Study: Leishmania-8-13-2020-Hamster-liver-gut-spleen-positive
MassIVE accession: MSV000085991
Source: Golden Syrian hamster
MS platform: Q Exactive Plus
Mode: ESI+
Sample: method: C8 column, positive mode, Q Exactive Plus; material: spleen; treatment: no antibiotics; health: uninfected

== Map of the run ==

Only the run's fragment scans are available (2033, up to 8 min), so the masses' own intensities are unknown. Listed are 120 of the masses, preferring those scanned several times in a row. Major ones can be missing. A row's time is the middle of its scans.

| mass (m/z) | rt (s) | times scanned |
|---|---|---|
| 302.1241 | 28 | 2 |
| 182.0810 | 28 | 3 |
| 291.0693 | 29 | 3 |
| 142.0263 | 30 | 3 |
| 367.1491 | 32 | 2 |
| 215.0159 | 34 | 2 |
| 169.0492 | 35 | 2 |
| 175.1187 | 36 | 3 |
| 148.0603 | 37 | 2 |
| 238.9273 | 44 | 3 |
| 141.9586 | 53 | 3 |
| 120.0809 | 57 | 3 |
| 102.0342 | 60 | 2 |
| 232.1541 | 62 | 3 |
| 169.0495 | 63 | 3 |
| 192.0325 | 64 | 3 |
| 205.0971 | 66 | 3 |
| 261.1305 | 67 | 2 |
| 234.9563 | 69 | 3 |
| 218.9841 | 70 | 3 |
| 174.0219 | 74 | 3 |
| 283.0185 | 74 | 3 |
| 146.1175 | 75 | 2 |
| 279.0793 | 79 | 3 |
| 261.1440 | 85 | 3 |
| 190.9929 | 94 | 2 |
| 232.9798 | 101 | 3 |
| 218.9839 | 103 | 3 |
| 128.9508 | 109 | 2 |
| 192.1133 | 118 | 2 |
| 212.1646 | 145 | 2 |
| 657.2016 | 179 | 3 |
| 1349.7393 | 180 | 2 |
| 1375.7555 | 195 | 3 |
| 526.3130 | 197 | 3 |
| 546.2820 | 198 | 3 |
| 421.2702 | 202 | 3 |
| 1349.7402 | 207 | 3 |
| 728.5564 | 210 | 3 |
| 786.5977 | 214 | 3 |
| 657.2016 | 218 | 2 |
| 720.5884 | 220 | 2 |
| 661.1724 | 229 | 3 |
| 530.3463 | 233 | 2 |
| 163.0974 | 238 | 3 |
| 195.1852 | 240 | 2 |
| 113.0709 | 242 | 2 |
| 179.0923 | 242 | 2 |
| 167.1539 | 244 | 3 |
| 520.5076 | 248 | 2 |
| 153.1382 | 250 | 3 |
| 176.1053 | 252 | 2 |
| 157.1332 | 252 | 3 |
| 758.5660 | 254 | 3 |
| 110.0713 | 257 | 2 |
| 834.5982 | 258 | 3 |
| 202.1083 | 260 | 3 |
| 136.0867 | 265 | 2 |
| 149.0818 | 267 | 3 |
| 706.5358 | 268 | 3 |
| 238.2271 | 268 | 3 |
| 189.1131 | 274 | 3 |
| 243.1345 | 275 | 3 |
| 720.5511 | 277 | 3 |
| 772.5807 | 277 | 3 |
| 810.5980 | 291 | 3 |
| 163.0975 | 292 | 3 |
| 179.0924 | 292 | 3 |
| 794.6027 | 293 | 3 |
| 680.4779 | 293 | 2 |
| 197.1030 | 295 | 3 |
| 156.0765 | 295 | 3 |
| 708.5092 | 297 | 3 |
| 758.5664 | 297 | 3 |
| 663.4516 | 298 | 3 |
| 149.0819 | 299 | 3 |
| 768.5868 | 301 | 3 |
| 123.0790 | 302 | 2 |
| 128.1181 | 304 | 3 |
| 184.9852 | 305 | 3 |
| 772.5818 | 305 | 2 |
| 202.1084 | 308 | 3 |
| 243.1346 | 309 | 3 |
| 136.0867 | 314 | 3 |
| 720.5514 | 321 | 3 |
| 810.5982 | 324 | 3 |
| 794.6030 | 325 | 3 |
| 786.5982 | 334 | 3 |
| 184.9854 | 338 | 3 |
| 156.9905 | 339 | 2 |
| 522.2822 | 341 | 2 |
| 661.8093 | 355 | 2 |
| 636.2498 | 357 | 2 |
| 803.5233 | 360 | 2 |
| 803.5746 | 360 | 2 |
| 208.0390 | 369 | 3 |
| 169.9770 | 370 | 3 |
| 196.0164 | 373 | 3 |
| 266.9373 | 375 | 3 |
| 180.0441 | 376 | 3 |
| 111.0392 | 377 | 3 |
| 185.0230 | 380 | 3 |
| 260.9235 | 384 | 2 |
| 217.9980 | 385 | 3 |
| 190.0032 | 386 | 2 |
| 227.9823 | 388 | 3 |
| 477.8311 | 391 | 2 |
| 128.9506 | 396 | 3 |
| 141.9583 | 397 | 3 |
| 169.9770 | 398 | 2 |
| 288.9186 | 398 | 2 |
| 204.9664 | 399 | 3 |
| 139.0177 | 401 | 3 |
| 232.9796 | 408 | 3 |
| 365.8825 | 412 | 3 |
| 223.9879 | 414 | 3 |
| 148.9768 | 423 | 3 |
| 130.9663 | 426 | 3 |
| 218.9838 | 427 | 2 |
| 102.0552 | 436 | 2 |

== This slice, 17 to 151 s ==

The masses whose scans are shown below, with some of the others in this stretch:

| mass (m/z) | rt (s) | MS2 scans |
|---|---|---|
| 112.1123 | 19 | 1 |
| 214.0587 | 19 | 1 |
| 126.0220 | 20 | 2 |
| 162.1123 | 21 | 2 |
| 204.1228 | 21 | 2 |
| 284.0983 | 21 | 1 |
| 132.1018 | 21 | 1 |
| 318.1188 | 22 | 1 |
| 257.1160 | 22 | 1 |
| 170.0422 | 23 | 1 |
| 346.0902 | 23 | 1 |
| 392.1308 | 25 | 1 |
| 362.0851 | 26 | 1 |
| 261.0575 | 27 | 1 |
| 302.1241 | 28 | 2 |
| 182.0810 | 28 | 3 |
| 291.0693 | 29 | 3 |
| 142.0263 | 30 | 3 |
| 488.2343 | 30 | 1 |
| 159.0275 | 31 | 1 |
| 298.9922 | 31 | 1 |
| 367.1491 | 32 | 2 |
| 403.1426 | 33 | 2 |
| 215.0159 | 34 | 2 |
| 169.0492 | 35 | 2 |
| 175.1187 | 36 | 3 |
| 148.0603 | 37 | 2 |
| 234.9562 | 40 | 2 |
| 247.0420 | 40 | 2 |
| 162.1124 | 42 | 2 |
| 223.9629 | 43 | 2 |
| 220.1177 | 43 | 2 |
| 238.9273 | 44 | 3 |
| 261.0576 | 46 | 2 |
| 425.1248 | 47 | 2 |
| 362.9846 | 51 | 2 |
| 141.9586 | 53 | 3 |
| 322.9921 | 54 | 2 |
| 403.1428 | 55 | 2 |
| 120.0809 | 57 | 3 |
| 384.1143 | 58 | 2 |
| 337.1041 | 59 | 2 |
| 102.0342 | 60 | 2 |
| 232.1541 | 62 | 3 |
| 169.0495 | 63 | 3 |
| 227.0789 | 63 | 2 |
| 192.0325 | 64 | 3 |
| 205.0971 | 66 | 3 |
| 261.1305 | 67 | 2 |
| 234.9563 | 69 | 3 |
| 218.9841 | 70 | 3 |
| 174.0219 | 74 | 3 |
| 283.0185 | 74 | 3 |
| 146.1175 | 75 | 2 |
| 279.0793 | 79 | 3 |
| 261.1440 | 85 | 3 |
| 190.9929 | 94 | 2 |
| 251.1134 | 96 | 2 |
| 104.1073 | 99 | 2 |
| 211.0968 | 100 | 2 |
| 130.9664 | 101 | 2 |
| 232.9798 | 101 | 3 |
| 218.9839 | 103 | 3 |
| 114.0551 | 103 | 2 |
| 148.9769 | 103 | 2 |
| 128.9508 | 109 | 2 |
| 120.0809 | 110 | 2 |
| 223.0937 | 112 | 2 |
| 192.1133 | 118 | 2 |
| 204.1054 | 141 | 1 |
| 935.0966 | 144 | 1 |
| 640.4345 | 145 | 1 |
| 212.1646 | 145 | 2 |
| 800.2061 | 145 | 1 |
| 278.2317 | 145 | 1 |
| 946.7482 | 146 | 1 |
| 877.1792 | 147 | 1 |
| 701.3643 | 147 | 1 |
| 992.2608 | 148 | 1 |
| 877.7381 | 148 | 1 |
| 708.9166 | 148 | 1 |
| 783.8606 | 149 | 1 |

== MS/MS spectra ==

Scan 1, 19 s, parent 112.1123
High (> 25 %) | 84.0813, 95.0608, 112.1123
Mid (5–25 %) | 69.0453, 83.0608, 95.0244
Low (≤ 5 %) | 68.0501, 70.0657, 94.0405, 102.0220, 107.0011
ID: The ion is C7H14N+. Possibly formed in the source.

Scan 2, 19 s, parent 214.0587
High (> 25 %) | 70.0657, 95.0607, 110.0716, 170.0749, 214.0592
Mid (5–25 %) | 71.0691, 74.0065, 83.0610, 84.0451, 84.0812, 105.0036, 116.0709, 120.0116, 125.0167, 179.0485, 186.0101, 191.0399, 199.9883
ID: [M+K]+ of C6H13N3O3; best candidate, uncertain: Citrulline, NC(=O)NCCCC(N)C(=O)O. This spectrum alone may not be enough to confirm it.
Annotated peaks:
- 214.0592: C6H13KN3O3+ precursor
- 116.0709: C5H10NO2+ (CH3KN2O lost)
- 110.0716: C5H8N3+
- 95.0607: C5H7N2+
- 84.0812: C5H10N+
- 84.0451: C4H6NO+
- 83.0610: C4H7N2+
- 70.0657: C4H8N+
Candidates for C6H13N3O3 [M+K]+, with the chance of each:
- Citrulline, NC(=O)NCCCC(N)C(=O)O: 0.50
- other: 0.50

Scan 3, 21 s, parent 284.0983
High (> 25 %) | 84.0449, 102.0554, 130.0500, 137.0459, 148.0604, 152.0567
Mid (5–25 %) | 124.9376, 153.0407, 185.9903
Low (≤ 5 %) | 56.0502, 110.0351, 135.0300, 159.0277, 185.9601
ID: [M+H]+ of C10H13N5O5; best candidate, uncertain: Guanosine, Nc1nc2c(ncn2C2OC(CO)C(O)C2O)c(=O)[nH]1.
Annotated peaks:
- 153.0407: C5H5N4O2+
- 152.0567: C5H6N5O+
- 148.0604: C5H10NO4+
- 137.0459: C5H5N4O+
- 130.0500: C5H8NO3+
- 102.0554: C4H8NO2+
- 84.0449: C4H6NO+
Candidates for C10H13N5O5 [M+H]+, with the chance of each:
- Guanosine, Nc1nc2c(ncn2C2OC(CO)C(O)C2O)c(=O)[nH]1: 0.70
- other: 0.30

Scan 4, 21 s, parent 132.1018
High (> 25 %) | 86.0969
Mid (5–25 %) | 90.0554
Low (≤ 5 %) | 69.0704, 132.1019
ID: Tentatively Leucine, CC(C)CC(N)C(=O)O or a related isomer (C6H13NO2, [M+H]+). Likely class: Carboxylic acids and derivatives.
Annotated peaks:
- 132.1019: C6H14NO2+ precursor
- 90.0554: C3H8NO2+ (C3H6 lost)
- 86.0969: C5H12N+ (CH2O2 lost)

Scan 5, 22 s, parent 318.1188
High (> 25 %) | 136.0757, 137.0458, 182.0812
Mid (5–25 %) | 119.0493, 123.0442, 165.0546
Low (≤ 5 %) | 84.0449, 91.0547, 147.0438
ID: Formula candidates: C14H24NO3S2+ 0.18. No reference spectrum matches.

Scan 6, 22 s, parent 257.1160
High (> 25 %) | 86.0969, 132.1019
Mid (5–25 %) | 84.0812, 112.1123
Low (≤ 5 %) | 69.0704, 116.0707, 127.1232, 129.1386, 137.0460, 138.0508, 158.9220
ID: Formula candidates: C8H21N2O5S+ 0.76. The first would be C8H20N2O5S as [M+H]+. Assuming C8H21N2O5S+: fragments: 132.1019 C6H14NO2+, 112.1123 C7H14N+, 86.0969 C5H12N+, 84.0812 C5H10N+. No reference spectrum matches.

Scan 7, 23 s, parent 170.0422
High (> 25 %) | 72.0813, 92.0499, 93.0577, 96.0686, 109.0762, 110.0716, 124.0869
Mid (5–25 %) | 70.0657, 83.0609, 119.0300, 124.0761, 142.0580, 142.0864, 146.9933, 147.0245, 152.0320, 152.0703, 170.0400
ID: The ion is C5H9NNaO4+.

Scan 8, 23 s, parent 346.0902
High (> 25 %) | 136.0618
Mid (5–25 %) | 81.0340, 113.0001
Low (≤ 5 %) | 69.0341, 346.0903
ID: Tentatively COP(=O)(O)OC1CC(n2cnc3c(N)ncnc32)OC1CO or a related isomer (C11H16N5O6P, [M+H]+).
Annotated peaks:
- 346.0903: C11H17N5O6P+ precursor
- 136.0618: C5H6N5+
- 113.0001: CH6O4P+
- 81.0340: C5H5O+
Candidates for C11H16N5O6P [M+H]+, with the chance of each:
- COP(=O)(O)OC1CC(n2cnc3c(N)ncnc32)OC1CO: 0.41
- COP(=O)(O)OCC1OC(n2cnc3c(N)ncnc32)CC1O: 0.06
- other: 0.53

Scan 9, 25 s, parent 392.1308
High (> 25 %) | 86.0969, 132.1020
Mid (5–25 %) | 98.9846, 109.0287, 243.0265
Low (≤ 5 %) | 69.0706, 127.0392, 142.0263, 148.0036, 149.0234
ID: Fragments with one fitting formula: 109.0287 C6H5O2+, 86.0969 C5H12N+. Often a marker: 86.0969 (leucine or isoleucine immonium); isomers are possible. Formula candidates: C17H23NNaO8+ 0.47; C12H27NO11P+ 0.13; C14H27KNO9+ 0.10. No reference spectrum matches.

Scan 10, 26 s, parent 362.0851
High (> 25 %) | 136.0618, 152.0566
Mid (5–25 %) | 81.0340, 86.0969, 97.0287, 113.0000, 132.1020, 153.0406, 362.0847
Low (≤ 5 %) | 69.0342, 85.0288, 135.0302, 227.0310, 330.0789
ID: Ion formula probably C11H17N5O7P+. Likely class: Purine nucleotides.
Annotated peaks:
- 362.0847: C11H17N5O7P+ precursor
- 132.1020: C6H14NO2+
- 113.0000: CH6O4P+
- 97.0287: C5H5O2+
- 86.0969: C5H12N+
- 81.0340: C5H5O+

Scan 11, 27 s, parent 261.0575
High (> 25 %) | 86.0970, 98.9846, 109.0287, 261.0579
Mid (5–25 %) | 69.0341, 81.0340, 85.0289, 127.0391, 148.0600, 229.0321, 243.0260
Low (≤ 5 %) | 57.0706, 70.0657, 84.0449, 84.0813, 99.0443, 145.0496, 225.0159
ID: Neutral losses: CH4O to 229.0321. Fragments with one fitting formula: 109.0287 C6H5O2+, 99.0443 C5H7O2+, 85.0289 C4H5O2+, 81.0340 C5H5O+, 69.0341 C4H5O+. No formula scored well. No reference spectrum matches.

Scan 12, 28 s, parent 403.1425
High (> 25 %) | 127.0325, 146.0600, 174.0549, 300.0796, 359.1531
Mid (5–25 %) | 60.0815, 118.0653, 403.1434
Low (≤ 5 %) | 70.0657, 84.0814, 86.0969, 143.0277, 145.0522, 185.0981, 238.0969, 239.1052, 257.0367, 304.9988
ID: Neutral losses: CO2 to 359.1531. Formula candidates: C19H23N4O4S+ 0.68. The first would be C19H22N4O4S as [M+H]+. Assuming C19H23N4O4S+: peaks explained: 359.1531 C18H23N4O2S+, 300.0796 C15H14N3O2S+, 174.0549 C10H8NO2+, 146.0600 C9H8NO+, 127.0325 C5H7N2S+, 118.0653 C8H8N+, 60.0815 C3H10N+. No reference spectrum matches.

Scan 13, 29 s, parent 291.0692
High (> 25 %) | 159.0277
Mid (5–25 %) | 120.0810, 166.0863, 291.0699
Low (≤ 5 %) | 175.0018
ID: Likely formula C10H12N4O5 ([M+Na]+, ion C10H12N4NaO5+).
Annotated peaks:
- 291.0699: C10H12N4NaO5+ precursor
- 166.0863: C9H12NO2+
- 159.0277: C5H4N4NaO+
- 120.0810: C8H10N+
Candidates for C10H12N4O5 [M+Na]+, with the chance of each:
- Inosine, O=c1nc[nH]c2c1ncn2C1OC(CO)C(O)C1O: 0.38
- O=c1ncn(C2OC(CO)C(O)C2O)c2nc[nH]c12: 0.03
- other: 0.59

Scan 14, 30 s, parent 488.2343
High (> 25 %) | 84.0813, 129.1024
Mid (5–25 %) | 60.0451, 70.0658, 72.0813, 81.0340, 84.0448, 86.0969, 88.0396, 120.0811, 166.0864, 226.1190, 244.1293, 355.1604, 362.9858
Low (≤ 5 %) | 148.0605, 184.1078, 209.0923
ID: [M+H]+ of C20H33N5O9; probably Ac-SDKP, CC(=O)NC(CO)C(=O)NC(CC(=O)O)C(=O)NC(CCCCN)C(=O)N1CCCC1C(=O)O or a near isomer. Likely class: Polypeptides.
Annotated peaks:
- 355.1604: C15H23N4O6+
- 244.1293: C10H18N3O4+
- 226.1190: C10H16N3O3+
- 209.0923: C10H13N2O3+
- 184.1078: C8H14N3O2+
- 166.0864: C9H12NO2+
- 148.0605: C5H10NO4+
- 129.1024: C6H13N2O+
- 120.0811: C8H10N+
- 88.0396: C3H6NO2+
- 86.0969: C5H12N+
- 84.0813: C5H10N+
- 84.0448: C4H6NO+
- 81.0340: C5H5O+
- 72.0813: C4H10N+
- 70.0658: C4H8N+
- 60.0451: C2H6NO+

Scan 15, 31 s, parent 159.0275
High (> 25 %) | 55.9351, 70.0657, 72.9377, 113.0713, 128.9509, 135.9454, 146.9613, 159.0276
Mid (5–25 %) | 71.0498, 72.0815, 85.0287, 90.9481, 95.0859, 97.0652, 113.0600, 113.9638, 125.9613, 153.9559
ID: Likely inorganic or metal-containing ion. A better scan would help confirm this.

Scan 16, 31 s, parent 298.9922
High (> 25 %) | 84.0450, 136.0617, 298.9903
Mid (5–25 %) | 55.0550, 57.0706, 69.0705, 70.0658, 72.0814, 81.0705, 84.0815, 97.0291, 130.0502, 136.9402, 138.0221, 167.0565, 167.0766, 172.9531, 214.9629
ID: Neutral losses: C6H10O5 to 136.9402. Fragments with one fitting formula: 97.0291 C5H5O2+, 84.0815 C5H10N+, 84.0450 C4H6NO+, 81.0705 C6H9+, 72.0814 C4H10N+, 70.0658 C4H8N+, 69.0705 C5H9+, 57.0706 C4H9+, 55.0550 C4H7+. Often a marker: 84.0815 (lysine or pipecolate immonium), 84.0450 (glutamate or glutamine fragment), 70.0658 (proline immonium); isomers are possible. No formula scored well. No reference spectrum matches.

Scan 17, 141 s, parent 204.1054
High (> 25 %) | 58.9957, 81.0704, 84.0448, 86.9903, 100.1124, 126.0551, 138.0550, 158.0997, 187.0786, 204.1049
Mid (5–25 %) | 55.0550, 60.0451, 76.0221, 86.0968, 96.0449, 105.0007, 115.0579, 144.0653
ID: [M+H]+ of C9H17NO2S; best candidate, uncertain: 2-pentyl-1,3-thiazolidine-4-carboxylic acid, CCCCCC1NC(C(=O)O)CS1. Likely class: Carboxylic acids and derivatives.
Annotated peaks:
- 204.1049: C9H18NO2S+ precursor
- 187.0786: C9H15O2S+ (NH3 lost)
- 158.0997: C8H16NS+ (CH2O2 lost)
- 126.0551: C6H8NO2+
- 115.0579: C6H11S+ (C3H7NO2 lost)
- 105.0007: C3H5O2S+ (C6H13N lost)
- 100.1124: C6H14N+
- 96.0449: C5H6NO+
- 86.9903: C3H3OS+
- 86.0968: C5H12N+
- 84.0448: C4H6NO+
- 81.0704: C6H9+
- 76.0221: C2H6NS+
- 60.0451: C2H6NO+
- 58.9957: C2H3S+
- 55.0550: C4H7+
Candidates for C9H17NO2S [M+H]+, with the chance of each:
- 2-pentyl-1,3-thiazolidine-4-carboxylic acid, CCCCCC1NC(C(=O)O)CS1: 0.56
- 2-pentan-2-yl-1,3-thiazolidine-4-carboxylic acid, CCCC(C)C1NC(C(=O)O)CS1: 0.07
- other: 0.37

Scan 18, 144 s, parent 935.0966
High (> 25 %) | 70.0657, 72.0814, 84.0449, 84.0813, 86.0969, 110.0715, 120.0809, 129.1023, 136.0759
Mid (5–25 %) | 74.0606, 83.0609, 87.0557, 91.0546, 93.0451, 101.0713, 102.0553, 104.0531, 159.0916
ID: Fragments with one fitting formula: 159.0916 C10H11N2+, 120.0809 C8H10N+, 110.0715 C5H8N3+, 102.0553 C4H8NO2+, 101.0713 C4H9N2O+, 93.0451 C5H5N2+, 91.0546 C7H7+, 87.0557 C3H7N2O+, 86.0969 C5H12N+, 84.0813 C5H10N+, 84.0449 C4H6NO+, 83.0609 C4H7N2+, 74.0606 C3H8NO+, 72.0814 C4H10N+, 70.0657 C4H8N+. Often a marker: 120.0809 (phenylalanine immonium), 110.0715 (histidine immonium), 86.0969 (leucine or isoleucine immonium); isomers are possible. No formula scored well. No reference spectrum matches.

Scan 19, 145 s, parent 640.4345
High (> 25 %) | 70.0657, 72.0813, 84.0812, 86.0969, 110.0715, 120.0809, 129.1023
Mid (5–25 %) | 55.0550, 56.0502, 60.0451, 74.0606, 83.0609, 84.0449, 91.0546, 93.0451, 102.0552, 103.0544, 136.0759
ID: The ion is C31H58N7O7+.
Annotated peaks:
- 136.0759: C8H10NO+
- 129.1023: C6H13N2O+
- 120.0809: C8H10N+
- 110.0715: C5H8N3+
- 103.0544: C8H7+
- 102.0552: C4H8NO2+
- 93.0451: C5H5N2+
- 91.0546: C7H7+
- 86.0969: C5H12N+
- 84.0812: C5H10N+
- 84.0449: C4H6NO+
- 83.0609: C4H7N2+
- 74.0606: C3H8NO+
- 72.0813: C4H10N+
- 70.0657: C4H8N+
- 60.0451: C2H6NO+
- 56.0502: C3H6N+
- 55.0550: C4H7+

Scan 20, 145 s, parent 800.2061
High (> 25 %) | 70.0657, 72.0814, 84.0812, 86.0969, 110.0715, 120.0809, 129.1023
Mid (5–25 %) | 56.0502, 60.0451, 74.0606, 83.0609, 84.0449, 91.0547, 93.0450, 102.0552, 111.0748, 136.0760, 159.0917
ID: Fragments with one fitting formula: 159.0917 C10H11N2+, 120.0809 C8H10N+, 110.0715 C5H8N3+, 102.0552 C4H8NO2+, 93.0450 C5H5N2+, 91.0547 C7H7+, 86.0969 C5H12N+, 84.0812 C5H10N+, 84.0449 C4H6NO+, 83.0609 C4H7N2+, 74.0606 C3H8NO+, 72.0814 C4H10N+, 70.0657 C4H8N+, 60.0451 C2H6NO+, 56.0502 C3H6N+. Often a marker: 120.0809 (phenylalanine immonium), 110.0715 (histidine immonium), 86.0969 (leucine or isoleucine immonium); isomers are possible. No formula scored well. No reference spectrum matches.

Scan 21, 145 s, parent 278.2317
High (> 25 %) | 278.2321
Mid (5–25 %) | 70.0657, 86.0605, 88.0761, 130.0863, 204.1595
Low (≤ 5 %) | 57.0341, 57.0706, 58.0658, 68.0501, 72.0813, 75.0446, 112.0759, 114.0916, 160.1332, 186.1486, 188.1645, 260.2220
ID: Likely formula C14H31NO4 ([M+H]+, ion C14H32NO4+).
Annotated peaks:
- 278.2321: C14H32NO4+ precursor
- 260.2220: C14H30NO3+ (H2O lost)
- 204.1595: C10H22NO3+ (C4H10O lost)
- 188.1645: C10H22NO2+ (C4H10O2 lost)
- 160.1332: C8H18NO2+
- 130.0863: C6H12NO2+
- 114.0916: C6H12NO+
- 112.0759: C6H10NO+
- 88.0761: C4H10NO+
- 86.0605: C4H8NO+
- 75.0446: C3H7O2+
- 72.0813: C4H10N+
- 70.0657: C4H8N+
- 68.0501: C4H6N+
- 58.0658: C3H8N+
- 57.0706: C4H9+
- 57.0341: C3H5O+
Candidates for C14H31NO4 [M+H]+, with the chance of each:
- 1-butoxy-3-[(3-butoxy-2-hydroxypropyl)amino]propan-2-ol, CCCCOCC(O)CNCC(O)COCCCC: 0.44
- other: 0.56

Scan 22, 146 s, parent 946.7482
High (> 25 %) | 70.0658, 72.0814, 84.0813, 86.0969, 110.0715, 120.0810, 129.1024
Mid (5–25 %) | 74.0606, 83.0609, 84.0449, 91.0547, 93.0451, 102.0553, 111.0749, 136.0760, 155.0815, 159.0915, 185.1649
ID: Fragments with one fitting formula: 159.0915 C10H11N2+, 136.0760 C8H10NO+, 120.0810 C8H10N+, 110.0715 C5H8N3+, 102.0553 C4H8NO2+, 93.0451 C5H5N2+, 91.0547 C7H7+, 86.0969 C5H12N+, 84.0813 C5H10N+, 84.0449 C4H6NO+, 83.0609 C4H7N2+, 74.0606 C3H8NO+, 72.0814 C4H10N+, 70.0658 C4H8N+. Often a marker: 136.0760 (tyrosine immonium), 120.0810 (phenylalanine immonium), 110.0715 (histidine immonium); isomers are possible. No formula scored well. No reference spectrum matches.

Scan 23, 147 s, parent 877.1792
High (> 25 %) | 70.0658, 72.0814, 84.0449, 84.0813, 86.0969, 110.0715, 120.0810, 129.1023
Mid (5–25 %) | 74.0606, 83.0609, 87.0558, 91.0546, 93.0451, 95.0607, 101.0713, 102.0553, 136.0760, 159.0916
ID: Fragments with one fitting formula: 159.0916 C10H11N2+, 120.0810 C8H10N+, 110.0715 C5H8N3+, 102.0553 C4H8NO2+, 101.0713 C4H9N2O+, 95.0607 C5H7N2+, 93.0451 C5H5N2+, 91.0546 C7H7+, 87.0558 C3H7N2O+, 86.0969 C5H12N+, 84.0813 C5H10N+, 84.0449 C4H6NO+, 83.0609 C4H7N2+, 74.0606 C3H8NO+, 72.0814 C4H10N+, 70.0658 C4H8N+. Often a marker: 120.0810 (phenylalanine immonium), 110.0715 (histidine immonium), 86.0969 (leucine or isoleucine immonium); isomers are possible. No formula scored well. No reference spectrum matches.

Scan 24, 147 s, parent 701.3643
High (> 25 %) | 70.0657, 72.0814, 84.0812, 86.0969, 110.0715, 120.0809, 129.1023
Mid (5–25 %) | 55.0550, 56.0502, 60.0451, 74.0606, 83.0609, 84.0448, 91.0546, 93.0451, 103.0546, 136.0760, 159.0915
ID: Fragments with one fitting formula: 159.0915 C10H11N2+, 120.0809 C8H10N+, 110.0715 C5H8N3+, 103.0546 C8H7+, 93.0451 C5H5N2+, 91.0546 C7H7+, 86.0969 C5H12N+, 84.0812 C5H10N+, 84.0448 C4H6NO+, 83.0609 C4H7N2+, 74.0606 C3H8NO+, 72.0814 C4H10N+, 70.0657 C4H8N+, 60.0451 C2H6NO+, 56.0502 C3H6N+, 55.0550 C4H7+. Often a marker: 120.0809 (phenylalanine immonium), 110.0715 (histidine immonium), 86.0969 (leucine or isoleucine immonium); isomers are possible. Formula candidates: C41H48F3N4O3+ 0.46; C44H47F2N4O2+ 0.44. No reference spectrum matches.

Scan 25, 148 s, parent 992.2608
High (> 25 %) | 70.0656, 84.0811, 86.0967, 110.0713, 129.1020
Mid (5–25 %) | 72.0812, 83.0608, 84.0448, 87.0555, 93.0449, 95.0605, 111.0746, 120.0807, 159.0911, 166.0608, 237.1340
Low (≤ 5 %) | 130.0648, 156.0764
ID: Fragments with one fitting formula: 120.0807 C8H10N+, 110.0713 C5H8N3+, 95.0605 C5H7N2+, 93.0449 C5H5N2+, 87.0555 C3H7N2O+, 86.0967 C5H12N+, 84.0811 C5H10N+, 84.0448 C4H6NO+, 83.0608 C4H7N2+, 72.0812 C4H10N+, 70.0656 C4H8N+. Often a marker: 120.0807 (phenylalanine immonium), 110.0713 (histidine immonium), 86.0967 (leucine or isoleucine immonium); isomers are possible. No formula scored well. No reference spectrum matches.

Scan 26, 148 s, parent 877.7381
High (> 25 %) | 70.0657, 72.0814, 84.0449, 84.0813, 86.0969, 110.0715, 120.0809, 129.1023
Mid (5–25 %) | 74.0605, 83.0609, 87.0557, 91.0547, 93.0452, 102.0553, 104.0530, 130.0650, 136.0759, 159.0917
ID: Fragments with one fitting formula: 159.0917 C10H11N2+, 130.0650 C9H8N+, 120.0809 C8H10N+, 110.0715 C5H8N3+, 102.0553 C4H8NO2+, 93.0452 C5H5N2+, 91.0547 C7H7+, 87.0557 C3H7N2O+, 86.0969 C5H12N+, 84.0813 C5H10N+, 84.0449 C4H6NO+, 83.0609 C4H7N2+, 74.0605 C3H8NO+, 72.0814 C4H10N+, 70.0657 C4H8N+. Often a marker: 120.0809 (phenylalanine immonium), 110.0715 (histidine immonium), 86.0969 (leucine or isoleucine immonium); isomers are possible. No formula scored well. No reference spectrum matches.

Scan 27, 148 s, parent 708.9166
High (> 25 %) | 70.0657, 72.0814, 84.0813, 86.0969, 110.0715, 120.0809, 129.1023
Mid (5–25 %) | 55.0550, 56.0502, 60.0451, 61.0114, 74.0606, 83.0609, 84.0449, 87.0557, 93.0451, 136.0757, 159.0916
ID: Fragments with one fitting formula: 159.0916 C10H11N2+, 120.0809 C8H10N+, 110.0715 C5H8N3+, 93.0451 C5H5N2+, 87.0557 C3H7N2O+, 86.0969 C5H12N+, 84.0813 C5H10N+, 84.0449 C4H6NO+, 83.0609 C4H7N2+, 74.0606 C3H8NO+, 72.0814 C4H10N+, 70.0657 C4H8N+, 60.0451 C2H6NO+, 56.0502 C3H6N+, 55.0550 C4H7+. Often a marker: 120.0809 (phenylalanine immonium), 110.0715 (histidine immonium), 86.0969 (leucine or isoleucine immonium); isomers are possible. No formula scored well. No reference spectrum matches.

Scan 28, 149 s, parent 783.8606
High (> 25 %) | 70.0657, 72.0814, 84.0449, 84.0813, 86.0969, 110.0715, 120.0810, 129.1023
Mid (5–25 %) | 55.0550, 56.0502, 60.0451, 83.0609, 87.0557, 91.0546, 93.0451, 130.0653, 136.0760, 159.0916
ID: Fragments with one fitting formula: 159.0916 C10H11N2+, 130.0653 C9H8N+, 120.0810 C8H10N+, 110.0715 C5H8N3+, 93.0451 C5H5N2+, 91.0546 C7H7+, 87.0557 C3H7N2O+, 86.0969 C5H12N+, 84.0813 C5H10N+, 84.0449 C4H6NO+, 83.0609 C4H7N2+, 72.0814 C4H10N+, 70.0657 C4H8N+, 60.0451 C2H6NO+, 56.0502 C3H6N+, 55.0550 C4H7+. Often a marker: 120.0810 (phenylalanine immonium), 110.0715 (histidine immonium), 86.0969 (leucine or isoleucine immonium); isomers are possible. No formula scored well. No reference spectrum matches.

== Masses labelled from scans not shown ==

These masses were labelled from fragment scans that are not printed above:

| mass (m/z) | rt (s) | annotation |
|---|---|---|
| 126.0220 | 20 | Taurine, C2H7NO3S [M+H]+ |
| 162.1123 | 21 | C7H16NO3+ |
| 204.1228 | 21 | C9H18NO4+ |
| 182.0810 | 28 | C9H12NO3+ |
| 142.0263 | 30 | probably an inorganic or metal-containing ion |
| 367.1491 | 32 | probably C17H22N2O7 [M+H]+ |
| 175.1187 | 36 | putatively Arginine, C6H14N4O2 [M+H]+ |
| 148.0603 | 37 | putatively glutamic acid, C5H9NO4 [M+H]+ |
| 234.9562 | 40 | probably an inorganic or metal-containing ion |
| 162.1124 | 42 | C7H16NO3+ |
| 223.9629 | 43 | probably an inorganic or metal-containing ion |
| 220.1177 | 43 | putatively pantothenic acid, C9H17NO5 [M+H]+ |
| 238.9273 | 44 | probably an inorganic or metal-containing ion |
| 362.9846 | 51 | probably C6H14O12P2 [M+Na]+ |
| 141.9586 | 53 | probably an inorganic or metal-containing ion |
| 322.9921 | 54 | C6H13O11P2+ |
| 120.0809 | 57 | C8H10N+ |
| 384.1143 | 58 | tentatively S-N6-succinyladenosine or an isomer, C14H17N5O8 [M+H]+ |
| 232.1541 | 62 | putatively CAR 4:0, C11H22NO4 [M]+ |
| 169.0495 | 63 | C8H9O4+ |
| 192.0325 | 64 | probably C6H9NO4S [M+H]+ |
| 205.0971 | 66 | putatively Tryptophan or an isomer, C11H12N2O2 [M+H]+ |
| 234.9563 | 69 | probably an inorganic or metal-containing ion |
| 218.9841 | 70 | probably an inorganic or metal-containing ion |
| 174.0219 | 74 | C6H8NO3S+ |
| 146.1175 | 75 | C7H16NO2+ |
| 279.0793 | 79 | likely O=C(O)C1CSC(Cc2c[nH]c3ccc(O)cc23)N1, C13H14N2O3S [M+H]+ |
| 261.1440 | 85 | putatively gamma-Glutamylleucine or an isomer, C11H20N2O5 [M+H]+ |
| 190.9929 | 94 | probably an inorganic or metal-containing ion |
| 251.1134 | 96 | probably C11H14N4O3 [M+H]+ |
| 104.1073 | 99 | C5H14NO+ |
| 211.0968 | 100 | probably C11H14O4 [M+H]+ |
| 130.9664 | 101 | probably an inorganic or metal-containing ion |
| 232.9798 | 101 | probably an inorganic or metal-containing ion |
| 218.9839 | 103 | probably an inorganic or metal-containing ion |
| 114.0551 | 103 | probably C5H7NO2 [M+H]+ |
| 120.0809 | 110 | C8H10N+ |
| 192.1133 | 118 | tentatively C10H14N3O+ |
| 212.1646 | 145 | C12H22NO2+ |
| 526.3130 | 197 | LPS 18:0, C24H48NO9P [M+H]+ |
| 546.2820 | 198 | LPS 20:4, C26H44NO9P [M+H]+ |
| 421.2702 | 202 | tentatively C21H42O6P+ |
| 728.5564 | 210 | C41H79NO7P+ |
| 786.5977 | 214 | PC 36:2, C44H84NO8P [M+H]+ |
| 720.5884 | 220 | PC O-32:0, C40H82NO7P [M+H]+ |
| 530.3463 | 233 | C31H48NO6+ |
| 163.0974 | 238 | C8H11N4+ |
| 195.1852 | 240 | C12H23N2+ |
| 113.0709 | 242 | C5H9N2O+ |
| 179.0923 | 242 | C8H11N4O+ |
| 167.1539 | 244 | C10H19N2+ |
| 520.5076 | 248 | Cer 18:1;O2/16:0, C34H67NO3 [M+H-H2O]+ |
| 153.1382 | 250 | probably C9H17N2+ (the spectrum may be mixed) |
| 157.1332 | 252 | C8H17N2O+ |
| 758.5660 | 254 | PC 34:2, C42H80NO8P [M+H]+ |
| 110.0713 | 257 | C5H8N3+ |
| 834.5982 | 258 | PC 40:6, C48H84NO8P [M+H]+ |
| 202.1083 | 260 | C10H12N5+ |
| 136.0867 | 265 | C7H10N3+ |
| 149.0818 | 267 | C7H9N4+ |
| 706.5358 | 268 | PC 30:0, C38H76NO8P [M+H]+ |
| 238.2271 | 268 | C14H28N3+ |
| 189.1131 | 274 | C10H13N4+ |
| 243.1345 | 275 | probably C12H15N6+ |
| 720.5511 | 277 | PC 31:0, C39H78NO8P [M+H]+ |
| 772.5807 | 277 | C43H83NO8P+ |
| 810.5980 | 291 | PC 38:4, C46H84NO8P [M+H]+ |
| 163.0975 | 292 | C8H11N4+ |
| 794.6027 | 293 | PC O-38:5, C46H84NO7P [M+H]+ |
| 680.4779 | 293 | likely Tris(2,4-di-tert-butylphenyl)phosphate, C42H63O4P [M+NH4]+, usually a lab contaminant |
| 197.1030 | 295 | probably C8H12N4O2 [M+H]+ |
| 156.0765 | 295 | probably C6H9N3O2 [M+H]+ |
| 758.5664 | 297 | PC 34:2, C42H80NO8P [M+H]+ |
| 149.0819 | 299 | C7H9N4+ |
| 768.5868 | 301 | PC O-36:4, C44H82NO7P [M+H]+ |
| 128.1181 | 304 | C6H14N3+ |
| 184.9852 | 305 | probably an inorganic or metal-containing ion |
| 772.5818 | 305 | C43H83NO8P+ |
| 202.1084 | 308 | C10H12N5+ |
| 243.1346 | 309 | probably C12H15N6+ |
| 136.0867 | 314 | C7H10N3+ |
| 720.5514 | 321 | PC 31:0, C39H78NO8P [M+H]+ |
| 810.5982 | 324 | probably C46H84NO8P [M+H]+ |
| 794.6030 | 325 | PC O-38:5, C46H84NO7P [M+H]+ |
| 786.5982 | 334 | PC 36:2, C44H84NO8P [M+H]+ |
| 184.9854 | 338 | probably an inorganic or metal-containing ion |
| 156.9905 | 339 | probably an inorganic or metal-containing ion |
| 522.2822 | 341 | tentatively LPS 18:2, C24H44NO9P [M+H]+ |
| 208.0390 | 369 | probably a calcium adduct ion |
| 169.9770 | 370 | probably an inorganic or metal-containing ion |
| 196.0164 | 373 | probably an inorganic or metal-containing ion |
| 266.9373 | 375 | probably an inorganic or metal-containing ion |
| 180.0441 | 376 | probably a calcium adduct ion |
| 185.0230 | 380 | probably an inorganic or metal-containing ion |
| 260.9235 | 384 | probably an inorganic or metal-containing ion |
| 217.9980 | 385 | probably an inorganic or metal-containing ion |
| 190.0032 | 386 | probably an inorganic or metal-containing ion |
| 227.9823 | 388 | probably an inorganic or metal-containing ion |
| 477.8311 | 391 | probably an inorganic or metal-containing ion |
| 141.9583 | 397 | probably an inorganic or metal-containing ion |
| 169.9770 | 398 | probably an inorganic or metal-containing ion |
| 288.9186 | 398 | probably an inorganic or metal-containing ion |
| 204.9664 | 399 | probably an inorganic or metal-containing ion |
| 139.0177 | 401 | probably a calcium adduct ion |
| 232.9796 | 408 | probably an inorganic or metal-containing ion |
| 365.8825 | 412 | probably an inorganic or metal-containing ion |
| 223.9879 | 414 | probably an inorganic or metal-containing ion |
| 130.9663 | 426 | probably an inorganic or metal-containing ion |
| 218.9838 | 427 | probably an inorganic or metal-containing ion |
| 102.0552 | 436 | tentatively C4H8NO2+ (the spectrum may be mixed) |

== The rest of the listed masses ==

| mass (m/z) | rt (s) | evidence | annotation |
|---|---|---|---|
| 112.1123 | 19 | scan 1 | probably C7H14N+ |
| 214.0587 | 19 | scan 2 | tentatively Citrulline, C6H13N3O3 [M+K]+ |
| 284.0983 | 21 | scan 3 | tentatively Guanosine, C10H13N5O5 [M+H]+ |
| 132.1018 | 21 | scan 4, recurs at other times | tentatively Leucine or an isomer, C6H13NO2 [M+H]+ (perhaps background, or a peak's tail) |
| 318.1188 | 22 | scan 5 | no label |
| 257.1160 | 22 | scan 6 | no label |
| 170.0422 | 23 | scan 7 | probably C5H9NNaO4+ |
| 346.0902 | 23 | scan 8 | tentatively COP(=O)(O)OC1CC(n2cnc3c(N)ncnc32)OC1CO or an isomer, C11H16N5O6P [M+H]+ |
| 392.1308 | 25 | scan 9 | no label |
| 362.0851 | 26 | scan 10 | tentatively C11H17N5O7P+ |
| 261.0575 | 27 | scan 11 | no label |
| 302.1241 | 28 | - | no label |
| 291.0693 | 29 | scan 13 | probably C10H12N4O5 [M+Na]+ |
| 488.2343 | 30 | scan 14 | likely Ac-SDKP or an isomer, C20H33N5O9 [M+H]+ |
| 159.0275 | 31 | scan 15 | probably an inorganic or metal-containing ion |
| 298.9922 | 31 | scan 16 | no label |
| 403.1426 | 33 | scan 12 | no label |
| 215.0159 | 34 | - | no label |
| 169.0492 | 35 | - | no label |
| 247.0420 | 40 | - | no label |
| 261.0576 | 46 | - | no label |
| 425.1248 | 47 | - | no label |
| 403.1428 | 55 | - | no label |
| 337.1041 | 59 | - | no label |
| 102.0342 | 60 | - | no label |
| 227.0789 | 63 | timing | probably [M+Na]+ of the molecule that gives 205.0971 (putatively Tryptophan or an isomer) |
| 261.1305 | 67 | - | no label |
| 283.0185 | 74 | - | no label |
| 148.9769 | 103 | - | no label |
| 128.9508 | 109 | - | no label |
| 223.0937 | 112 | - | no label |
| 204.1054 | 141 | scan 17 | tentatively 2-pentyl-1,3-thiazolidine-4-carboxylic acid, C9H17NO2S [M+H]+ |
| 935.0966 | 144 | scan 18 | no label |
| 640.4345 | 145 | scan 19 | C31H58N7O7+ |
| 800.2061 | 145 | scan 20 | no label |
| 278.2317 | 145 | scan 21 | probably C14H31NO4 [M+H]+ |
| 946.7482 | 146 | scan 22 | no label |
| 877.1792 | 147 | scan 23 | no label |
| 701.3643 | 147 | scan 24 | no label |
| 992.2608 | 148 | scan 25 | no label |
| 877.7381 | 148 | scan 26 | no label |
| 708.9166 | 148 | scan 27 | no label |
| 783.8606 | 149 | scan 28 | no label |
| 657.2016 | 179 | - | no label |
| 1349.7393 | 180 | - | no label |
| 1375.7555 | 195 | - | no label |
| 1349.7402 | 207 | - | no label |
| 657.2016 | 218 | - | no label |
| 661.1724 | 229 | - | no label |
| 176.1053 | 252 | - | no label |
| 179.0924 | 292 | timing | probably [M+H-H2O]+ of the molecule that gives 197.1030 (C8H12N4O2) |
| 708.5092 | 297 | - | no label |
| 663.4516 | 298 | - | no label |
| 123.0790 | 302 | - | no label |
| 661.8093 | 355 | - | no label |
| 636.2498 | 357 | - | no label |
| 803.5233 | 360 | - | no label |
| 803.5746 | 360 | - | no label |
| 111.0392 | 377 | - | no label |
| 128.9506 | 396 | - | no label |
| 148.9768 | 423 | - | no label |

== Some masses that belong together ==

- At 66 s, 2 masses probably come from one molecule, putatively Tryptophan or an isomer (C11H12N2O2): 205.0971 [M+H]+ and 227.0789 [M+Na]+.
- At 295 s, 2 masses probably come from one molecule, C8H12N4O2: 197.1030 [M+H]+ and 179.0924 [M+H-H2O]+.